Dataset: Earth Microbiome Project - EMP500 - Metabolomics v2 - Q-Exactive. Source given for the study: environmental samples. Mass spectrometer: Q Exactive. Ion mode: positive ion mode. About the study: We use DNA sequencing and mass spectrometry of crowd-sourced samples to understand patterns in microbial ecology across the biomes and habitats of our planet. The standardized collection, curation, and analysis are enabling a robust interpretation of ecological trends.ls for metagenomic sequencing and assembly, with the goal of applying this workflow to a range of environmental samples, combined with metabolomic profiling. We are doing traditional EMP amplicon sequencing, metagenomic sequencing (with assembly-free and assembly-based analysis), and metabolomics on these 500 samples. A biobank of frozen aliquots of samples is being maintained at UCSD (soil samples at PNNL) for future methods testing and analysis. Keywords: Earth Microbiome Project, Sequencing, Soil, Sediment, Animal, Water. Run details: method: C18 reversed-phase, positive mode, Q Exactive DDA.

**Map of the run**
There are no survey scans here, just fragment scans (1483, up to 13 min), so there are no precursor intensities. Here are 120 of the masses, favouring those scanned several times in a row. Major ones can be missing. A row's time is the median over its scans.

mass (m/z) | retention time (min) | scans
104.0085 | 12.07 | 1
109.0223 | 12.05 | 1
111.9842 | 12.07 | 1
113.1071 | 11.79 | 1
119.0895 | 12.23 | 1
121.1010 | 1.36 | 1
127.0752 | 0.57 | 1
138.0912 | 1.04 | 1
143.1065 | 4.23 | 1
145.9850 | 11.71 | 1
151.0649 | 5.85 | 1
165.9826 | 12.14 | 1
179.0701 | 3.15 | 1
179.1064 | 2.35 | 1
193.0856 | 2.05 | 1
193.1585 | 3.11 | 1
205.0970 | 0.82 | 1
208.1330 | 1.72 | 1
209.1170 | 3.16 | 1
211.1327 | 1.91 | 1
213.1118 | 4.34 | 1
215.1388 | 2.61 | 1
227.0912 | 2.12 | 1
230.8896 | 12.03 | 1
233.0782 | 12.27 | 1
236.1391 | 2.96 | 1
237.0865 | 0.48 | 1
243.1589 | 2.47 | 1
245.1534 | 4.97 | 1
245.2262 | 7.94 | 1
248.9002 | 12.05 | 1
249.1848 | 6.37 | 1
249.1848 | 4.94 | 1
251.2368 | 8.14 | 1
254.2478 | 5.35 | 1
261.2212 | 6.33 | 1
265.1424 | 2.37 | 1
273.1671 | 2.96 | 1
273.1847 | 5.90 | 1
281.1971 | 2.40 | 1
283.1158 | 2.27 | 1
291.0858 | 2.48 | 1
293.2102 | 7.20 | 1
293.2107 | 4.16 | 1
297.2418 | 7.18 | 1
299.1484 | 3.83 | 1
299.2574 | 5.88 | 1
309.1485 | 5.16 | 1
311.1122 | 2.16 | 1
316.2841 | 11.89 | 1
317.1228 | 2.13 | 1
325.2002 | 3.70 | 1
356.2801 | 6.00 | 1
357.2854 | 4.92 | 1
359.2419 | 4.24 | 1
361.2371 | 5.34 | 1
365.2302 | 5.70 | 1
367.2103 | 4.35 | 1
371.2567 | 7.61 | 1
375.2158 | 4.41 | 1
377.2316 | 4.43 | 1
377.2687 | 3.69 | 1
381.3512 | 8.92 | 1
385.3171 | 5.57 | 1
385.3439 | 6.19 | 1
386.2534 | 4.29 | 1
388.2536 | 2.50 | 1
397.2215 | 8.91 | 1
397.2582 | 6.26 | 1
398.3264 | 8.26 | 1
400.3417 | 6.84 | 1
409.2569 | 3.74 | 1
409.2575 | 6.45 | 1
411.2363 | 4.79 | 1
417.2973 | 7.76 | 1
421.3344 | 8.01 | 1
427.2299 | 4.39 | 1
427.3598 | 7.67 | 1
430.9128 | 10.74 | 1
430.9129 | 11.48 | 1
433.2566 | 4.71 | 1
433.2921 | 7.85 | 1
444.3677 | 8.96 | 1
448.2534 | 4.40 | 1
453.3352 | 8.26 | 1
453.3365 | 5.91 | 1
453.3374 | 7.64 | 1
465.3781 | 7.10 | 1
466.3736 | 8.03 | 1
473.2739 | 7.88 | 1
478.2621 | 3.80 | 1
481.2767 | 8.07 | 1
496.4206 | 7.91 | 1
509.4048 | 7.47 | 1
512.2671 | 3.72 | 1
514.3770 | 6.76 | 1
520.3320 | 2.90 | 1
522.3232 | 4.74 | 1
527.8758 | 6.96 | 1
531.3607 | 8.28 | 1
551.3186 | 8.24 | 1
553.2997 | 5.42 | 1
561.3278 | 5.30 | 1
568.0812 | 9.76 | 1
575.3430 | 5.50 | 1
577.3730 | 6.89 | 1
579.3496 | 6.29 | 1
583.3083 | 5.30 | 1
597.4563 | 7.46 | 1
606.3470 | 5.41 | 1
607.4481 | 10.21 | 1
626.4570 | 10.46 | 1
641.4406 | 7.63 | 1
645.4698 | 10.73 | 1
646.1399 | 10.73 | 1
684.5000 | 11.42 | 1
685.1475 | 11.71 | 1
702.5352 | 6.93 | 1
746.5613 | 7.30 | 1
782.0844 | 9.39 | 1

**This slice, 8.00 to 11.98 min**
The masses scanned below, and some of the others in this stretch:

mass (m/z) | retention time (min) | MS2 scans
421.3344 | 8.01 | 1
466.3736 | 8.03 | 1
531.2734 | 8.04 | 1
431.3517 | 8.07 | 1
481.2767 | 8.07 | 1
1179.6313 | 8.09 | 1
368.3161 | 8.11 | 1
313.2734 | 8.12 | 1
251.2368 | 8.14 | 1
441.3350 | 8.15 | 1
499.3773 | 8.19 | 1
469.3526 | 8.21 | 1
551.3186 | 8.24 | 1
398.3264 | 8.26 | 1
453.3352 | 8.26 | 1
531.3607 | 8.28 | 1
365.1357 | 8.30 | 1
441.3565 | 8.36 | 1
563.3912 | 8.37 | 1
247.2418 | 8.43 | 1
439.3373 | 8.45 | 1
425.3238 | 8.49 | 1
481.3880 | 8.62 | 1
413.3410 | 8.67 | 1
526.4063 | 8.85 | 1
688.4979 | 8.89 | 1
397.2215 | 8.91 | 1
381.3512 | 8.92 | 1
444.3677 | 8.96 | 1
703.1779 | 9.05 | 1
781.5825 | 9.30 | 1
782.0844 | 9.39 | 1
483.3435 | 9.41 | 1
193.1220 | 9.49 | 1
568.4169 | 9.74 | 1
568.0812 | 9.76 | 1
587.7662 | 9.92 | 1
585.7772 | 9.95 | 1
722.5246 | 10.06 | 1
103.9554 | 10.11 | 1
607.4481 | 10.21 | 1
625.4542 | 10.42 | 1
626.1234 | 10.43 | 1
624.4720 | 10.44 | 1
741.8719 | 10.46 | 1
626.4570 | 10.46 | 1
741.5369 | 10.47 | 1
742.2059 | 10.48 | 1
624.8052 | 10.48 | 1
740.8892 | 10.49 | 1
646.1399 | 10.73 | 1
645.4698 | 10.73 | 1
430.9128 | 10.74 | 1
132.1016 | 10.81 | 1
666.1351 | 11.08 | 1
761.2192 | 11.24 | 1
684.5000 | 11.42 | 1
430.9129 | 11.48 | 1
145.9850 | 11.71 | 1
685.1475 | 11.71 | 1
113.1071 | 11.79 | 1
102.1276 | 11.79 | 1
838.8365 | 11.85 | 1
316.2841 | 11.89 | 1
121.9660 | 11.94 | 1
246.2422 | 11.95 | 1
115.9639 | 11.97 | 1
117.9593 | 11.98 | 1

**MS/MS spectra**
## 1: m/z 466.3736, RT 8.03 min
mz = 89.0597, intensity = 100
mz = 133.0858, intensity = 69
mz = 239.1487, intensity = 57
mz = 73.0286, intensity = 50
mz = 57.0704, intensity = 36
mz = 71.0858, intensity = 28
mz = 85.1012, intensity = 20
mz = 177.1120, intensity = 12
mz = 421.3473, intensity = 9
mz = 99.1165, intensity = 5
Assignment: Ion C24H52NO7+, likely [M+NH4]+ of C24H48O7; structure open. Likely class: Carboxylic acids and derivatives.
Peak formulas, by exact mass:
  239.1487 C10H23O6+
  99.1165 C7H15+
  85.1012 C6H13+
  73.0286 C3H5O2+
  71.0858 C5H11+
  57.0704 C4H9+
Chance of each structure for C24H48O7 [M+NH4]+:
  CCCCCCCCCCCCCC(=O)OCCOCCOCCOCCOCCO: 7%
  CCCCCCCCCCCCCOCCOCCOCCOCCOCCOC=O (in silico): 7%
  CCCCCCCCCCCCOCCOCCOCCOCCOCCOC(C)=O: 4%
  something else: 82%

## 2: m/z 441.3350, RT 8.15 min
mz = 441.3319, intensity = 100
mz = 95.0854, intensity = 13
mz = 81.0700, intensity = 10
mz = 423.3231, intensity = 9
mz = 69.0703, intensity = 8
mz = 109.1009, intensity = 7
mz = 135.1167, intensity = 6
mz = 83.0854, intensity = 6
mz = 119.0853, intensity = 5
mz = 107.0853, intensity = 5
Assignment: Small ions: 135.1167 C10H15+, 119.0853 C9H11+, 109.1009 C8H13+, 107.0853 C8H11+, 95.0854 C7H11+, 83.0854 C6H11+, 81.0700 C6H9+, 69.0703 C5H9+.

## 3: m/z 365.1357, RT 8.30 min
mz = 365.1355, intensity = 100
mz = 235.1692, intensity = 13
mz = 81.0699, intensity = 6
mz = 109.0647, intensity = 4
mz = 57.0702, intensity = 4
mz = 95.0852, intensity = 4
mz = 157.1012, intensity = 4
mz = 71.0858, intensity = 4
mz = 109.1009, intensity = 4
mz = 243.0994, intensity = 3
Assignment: Ion formula probably C20H22NaO5+. Another ion of the same compound would help confirm this.
Peak formulas, by exact mass:
  365.1355 C20H22NaO5+ (precursor)
  243.0994 C13H16NaO3+
  157.1012 C12H13+
  109.1009 C8H13+
  109.0647 C7H9O+
  95.0852 C7H11+
  81.0699 C6H9+
  71.0858 C5H11+
  57.0702 C4H9+

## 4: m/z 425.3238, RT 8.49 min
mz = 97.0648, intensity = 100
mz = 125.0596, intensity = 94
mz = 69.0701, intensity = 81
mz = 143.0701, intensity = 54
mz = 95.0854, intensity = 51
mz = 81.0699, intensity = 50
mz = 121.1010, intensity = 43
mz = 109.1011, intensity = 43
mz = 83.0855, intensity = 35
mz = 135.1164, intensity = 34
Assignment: Small ions: 143.0701 C7H11O3+, 135.1164 C10H15+, 125.0596 C7H9O2+, 109.1011 C8H13+, 97.0648 C6H9O+, 95.0854 C7H11+, 83.0855 C6H11+, 81.0699 C6H9+, 69.0701 C5H9+.

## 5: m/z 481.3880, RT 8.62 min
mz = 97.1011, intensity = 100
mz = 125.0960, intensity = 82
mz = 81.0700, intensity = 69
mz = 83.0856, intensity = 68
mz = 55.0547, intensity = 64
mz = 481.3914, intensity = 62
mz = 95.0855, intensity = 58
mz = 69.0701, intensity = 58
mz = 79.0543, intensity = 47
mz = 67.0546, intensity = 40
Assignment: Formula candidates: C29H53O5+ 0.89. If C29H53O5+: peaks explained: 125.0960 C8H13O+, 97.1011 C7H13+, 95.0855 C7H11+, 83.0856 C6H11+, 81.0700 C6H9+, 79.0543 C6H7+, 69.0701 C5H9+, 67.0546 C5H7+, 55.0547 C4H7+.

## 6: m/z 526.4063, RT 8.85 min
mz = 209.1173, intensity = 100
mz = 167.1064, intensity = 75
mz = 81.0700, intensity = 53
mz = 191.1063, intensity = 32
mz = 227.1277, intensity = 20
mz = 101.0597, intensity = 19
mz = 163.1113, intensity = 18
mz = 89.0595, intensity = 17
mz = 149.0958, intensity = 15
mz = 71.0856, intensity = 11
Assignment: Small ions: 163.1113 C11H15O+, 149.0958 C10H13O+, 101.0597 C5H9O2+, 89.0595 C4H9O2+, 81.0700 C6H9+, 71.0856 C5H11+.

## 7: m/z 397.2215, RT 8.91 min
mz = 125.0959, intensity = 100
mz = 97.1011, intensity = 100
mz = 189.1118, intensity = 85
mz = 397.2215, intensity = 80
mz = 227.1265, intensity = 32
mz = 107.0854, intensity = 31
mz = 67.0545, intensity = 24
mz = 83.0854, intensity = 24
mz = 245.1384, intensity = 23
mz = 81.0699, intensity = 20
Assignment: Ion formula probably C21H33O7+. Another ion of the same compound would help confirm this.
Peak formulas, by exact mass:
  397.2215 C21H33O7+ (precursor)
  245.1384 C12H21O5+
  189.1118 C9H17O4+
  125.0959 C8H13O+
  107.0854 C8H11+
  97.1011 C7H13+
  83.0854 C6H11+
  81.0699 C6H9+
  67.0545 C5H7+

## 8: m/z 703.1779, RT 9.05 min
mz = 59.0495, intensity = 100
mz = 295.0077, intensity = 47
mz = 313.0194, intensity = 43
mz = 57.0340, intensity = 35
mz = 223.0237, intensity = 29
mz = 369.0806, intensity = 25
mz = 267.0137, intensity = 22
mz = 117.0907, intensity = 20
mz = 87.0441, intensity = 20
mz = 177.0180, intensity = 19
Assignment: Small ions: 117.0907 C6H13O2+, 87.0441 C4H7O2+, 59.0495 C3H7O+. Formula candidates: C38H32NaO12+ 0.35.

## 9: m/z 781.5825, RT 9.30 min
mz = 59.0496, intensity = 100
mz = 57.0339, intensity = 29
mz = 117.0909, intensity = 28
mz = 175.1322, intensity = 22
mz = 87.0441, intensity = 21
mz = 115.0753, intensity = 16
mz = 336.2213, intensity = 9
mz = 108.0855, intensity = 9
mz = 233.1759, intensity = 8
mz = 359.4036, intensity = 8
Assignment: Small ions: 117.0909 C6H13O2+, 115.0753 C6H11O2+, 87.0441 C4H7O2+, 59.0496 C3H7O+, 57.0339 C3H5O+.

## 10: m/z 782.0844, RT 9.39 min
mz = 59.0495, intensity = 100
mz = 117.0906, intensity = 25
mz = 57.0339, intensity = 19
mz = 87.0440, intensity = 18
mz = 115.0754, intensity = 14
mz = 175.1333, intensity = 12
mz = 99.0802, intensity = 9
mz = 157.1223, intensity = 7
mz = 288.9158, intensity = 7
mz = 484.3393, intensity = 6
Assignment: Small ions: 157.1223 C9H17O2+, 117.0906 C6H13O2+, 115.0754 C6H11O2+, 99.0802 C6H11O+, 87.0440 C4H7O2+, 59.0495 C3H7O+, 57.0339 C3H5O+.

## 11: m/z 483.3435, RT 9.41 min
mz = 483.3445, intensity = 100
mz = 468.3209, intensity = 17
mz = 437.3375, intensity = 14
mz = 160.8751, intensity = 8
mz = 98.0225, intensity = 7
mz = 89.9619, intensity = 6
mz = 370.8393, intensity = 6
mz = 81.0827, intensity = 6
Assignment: Ion formula probably C29H48NaO4+.

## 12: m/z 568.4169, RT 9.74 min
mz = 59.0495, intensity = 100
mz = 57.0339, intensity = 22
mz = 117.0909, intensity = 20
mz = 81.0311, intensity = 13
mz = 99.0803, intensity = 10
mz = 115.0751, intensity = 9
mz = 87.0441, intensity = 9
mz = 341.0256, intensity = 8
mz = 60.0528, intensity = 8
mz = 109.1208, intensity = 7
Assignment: Small ions: 117.0909 C6H13O2+, 115.0751 C6H11O2+, 99.0803 C6H11O+, 87.0441 C4H7O2+, 59.0495 C3H7O+, 57.0339 C3H5O+. Formula candidates: C30H59NNaO7+ 0.16.

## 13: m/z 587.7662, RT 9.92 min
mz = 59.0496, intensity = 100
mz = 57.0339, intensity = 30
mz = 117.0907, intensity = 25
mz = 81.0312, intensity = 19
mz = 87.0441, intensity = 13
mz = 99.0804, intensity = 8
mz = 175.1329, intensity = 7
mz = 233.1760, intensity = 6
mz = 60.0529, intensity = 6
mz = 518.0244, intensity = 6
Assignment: Small ions: 117.0907 C6H13O2+, 99.0804 C6H11O+, 87.0441 C4H7O2+, 59.0496 C3H7O+, 57.0339 C3H5O+.

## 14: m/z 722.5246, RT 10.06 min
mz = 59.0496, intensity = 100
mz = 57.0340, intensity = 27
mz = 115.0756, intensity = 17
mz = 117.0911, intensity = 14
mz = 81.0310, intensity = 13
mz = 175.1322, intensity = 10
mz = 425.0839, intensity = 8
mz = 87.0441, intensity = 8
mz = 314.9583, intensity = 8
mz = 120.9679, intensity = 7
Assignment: Small ions: 117.0911 C6H13O2+, 115.0756 C6H11O2+, 87.0441 C4H7O2+, 59.0496 C3H7O+, 57.0340 C3H5O+.

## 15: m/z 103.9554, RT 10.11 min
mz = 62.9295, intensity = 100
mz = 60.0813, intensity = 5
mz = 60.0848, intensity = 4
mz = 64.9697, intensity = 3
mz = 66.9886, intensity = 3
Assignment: Reads as inorganic or metal-containing ion.

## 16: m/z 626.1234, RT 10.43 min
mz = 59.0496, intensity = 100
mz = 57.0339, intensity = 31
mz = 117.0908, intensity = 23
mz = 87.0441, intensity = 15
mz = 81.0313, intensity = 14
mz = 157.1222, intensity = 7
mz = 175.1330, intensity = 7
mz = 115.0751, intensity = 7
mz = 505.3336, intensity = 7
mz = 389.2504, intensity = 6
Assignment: Small ions: 157.1222 C9H17O2+, 117.0908 C6H13O2+, 115.0751 C6H11O2+, 87.0441 C4H7O2+, 59.0496 C3H7O+, 57.0339 C3H5O+. Formula candidates: C24H30NNaO15P+ 0.19.

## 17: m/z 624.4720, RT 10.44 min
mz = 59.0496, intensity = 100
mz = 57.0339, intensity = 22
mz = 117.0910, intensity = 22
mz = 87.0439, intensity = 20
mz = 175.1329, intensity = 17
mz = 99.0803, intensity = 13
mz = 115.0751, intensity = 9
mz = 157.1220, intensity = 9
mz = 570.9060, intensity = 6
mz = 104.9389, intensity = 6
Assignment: Small ions: 157.1220 C9H17O2+, 117.0910 C6H13O2+, 115.0751 C6H11O2+, 99.0803 C6H11O+, 87.0439 C4H7O2+, 59.0496 C3H7O+, 57.0339 C3H5O+. Formula candidates: C38H62N3O4+ 0.09.

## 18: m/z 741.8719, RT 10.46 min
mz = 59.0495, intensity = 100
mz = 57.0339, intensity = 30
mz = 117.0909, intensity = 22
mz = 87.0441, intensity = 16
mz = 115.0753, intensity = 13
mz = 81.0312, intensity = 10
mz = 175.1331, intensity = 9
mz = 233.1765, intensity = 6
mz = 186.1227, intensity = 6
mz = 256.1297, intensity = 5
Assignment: Small ions: 117.0909 C6H13O2+, 115.0753 C6H11O2+, 87.0441 C4H7O2+, 59.0495 C3H7O+, 57.0339 C3H5O+.

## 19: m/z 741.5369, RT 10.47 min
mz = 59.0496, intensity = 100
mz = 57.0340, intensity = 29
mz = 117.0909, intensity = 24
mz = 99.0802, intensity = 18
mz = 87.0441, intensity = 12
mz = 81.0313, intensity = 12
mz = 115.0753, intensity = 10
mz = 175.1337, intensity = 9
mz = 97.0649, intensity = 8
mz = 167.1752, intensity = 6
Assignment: Small ions: 117.0909 C6H13O2+, 115.0753 C6H11O2+, 99.0802 C6H11O+, 97.0649 C6H9O+, 87.0441 C4H7O2+, 59.0496 C3H7O+.

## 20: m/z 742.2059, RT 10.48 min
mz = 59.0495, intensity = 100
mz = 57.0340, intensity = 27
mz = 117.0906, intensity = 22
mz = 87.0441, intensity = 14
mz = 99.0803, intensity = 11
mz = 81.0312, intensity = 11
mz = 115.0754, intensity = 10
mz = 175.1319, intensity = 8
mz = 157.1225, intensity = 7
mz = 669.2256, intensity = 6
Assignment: Small ions: 157.1225 C9H17O2+, 117.0906 C6H13O2+, 115.0754 C6H11O2+, 99.0803 C6H11O+, 87.0441 C4H7O2+, 59.0495 C3H7O+.

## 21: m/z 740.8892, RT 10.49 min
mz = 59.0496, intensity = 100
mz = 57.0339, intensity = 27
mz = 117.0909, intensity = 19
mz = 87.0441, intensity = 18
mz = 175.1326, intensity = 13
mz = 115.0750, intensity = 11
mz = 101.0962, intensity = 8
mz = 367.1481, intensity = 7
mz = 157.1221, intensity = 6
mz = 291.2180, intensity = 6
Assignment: Small ions: 157.1221 C9H17O2+, 117.0909 C6H13O2+, 115.0750 C6H11O2+, 101.0962 C6H13O+, 87.0441 C4H7O2+, 59.0496 C3H7O+, 57.0339 C3H5O+.

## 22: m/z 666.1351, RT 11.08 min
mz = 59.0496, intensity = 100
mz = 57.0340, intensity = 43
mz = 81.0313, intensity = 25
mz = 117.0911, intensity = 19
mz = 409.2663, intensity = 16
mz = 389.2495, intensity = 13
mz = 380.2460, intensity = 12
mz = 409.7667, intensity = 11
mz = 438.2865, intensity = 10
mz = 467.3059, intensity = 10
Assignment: Small ions: 117.0911 C6H13O2+, 59.0496 C3H7O+.

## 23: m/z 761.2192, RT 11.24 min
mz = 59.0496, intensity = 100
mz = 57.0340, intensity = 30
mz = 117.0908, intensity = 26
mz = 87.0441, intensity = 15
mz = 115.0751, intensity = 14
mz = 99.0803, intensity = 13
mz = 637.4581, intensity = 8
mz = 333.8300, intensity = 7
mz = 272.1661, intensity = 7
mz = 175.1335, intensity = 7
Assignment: Small ions: 117.0908 C6H13O2+, 115.0751 C6H11O2+, 99.0803 C6H11O+, 87.0441 C4H7O2+, 59.0496 C3H7O+, 57.0340 C3H5O+.

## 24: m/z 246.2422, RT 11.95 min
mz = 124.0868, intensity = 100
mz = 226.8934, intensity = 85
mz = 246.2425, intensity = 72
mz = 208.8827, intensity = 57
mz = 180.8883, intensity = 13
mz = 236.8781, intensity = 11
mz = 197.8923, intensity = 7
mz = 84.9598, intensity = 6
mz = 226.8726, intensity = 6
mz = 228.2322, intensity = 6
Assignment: Ion formula probably C14H32NO2+.

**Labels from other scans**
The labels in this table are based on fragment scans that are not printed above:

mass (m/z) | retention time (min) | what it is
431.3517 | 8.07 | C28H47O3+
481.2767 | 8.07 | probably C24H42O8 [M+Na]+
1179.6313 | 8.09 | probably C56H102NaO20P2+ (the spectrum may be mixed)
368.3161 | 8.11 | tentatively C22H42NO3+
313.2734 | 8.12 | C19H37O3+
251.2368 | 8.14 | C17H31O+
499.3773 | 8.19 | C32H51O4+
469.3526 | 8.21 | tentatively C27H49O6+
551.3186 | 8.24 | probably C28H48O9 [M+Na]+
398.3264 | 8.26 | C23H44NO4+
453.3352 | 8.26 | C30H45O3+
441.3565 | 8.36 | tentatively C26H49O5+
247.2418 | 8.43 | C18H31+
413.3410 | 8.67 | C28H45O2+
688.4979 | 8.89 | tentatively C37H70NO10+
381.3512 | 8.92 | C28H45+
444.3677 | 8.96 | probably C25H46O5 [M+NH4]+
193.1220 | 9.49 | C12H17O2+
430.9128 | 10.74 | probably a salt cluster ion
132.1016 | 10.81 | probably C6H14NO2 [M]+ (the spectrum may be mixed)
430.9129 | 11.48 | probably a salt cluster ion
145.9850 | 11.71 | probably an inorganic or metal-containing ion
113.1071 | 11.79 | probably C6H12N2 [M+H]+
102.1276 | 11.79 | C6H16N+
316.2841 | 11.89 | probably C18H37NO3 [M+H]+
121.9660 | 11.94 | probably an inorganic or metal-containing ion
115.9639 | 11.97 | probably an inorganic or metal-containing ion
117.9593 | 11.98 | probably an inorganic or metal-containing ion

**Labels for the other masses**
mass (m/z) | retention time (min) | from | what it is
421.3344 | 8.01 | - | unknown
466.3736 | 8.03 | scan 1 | probably C24H48O7 [M+NH4]+
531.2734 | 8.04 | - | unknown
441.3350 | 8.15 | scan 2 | unknown
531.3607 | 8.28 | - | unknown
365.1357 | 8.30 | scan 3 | tentatively C20H22NaO5+
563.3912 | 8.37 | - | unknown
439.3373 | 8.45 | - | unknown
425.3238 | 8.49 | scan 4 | unknown
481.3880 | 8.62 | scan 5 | unknown
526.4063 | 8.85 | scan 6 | unknown
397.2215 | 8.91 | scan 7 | tentatively C21H33O7+
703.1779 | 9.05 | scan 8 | unknown
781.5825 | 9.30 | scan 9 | unknown
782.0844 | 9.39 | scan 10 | unknown
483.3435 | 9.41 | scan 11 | tentatively C29H48NaO4+
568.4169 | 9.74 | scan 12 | unknown
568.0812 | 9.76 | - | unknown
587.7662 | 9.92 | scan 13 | unknown
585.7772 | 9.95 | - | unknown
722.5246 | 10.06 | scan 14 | unknown
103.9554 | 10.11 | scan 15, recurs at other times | probably an inorganic or metal-containing ion (perhaps background, or a peak's tail)
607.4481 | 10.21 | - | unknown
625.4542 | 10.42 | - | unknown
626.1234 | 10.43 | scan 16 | unknown
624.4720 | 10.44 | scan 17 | unknown
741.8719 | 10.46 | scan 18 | unknown
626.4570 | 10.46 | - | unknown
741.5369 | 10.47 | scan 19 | unknown
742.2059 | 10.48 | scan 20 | unknown
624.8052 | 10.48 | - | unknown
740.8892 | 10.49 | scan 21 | unknown
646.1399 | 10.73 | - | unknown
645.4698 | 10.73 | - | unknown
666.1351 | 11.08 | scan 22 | unknown
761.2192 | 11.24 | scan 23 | unknown
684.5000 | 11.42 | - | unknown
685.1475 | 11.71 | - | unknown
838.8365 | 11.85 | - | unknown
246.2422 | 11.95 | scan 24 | tentatively C14H32NO2+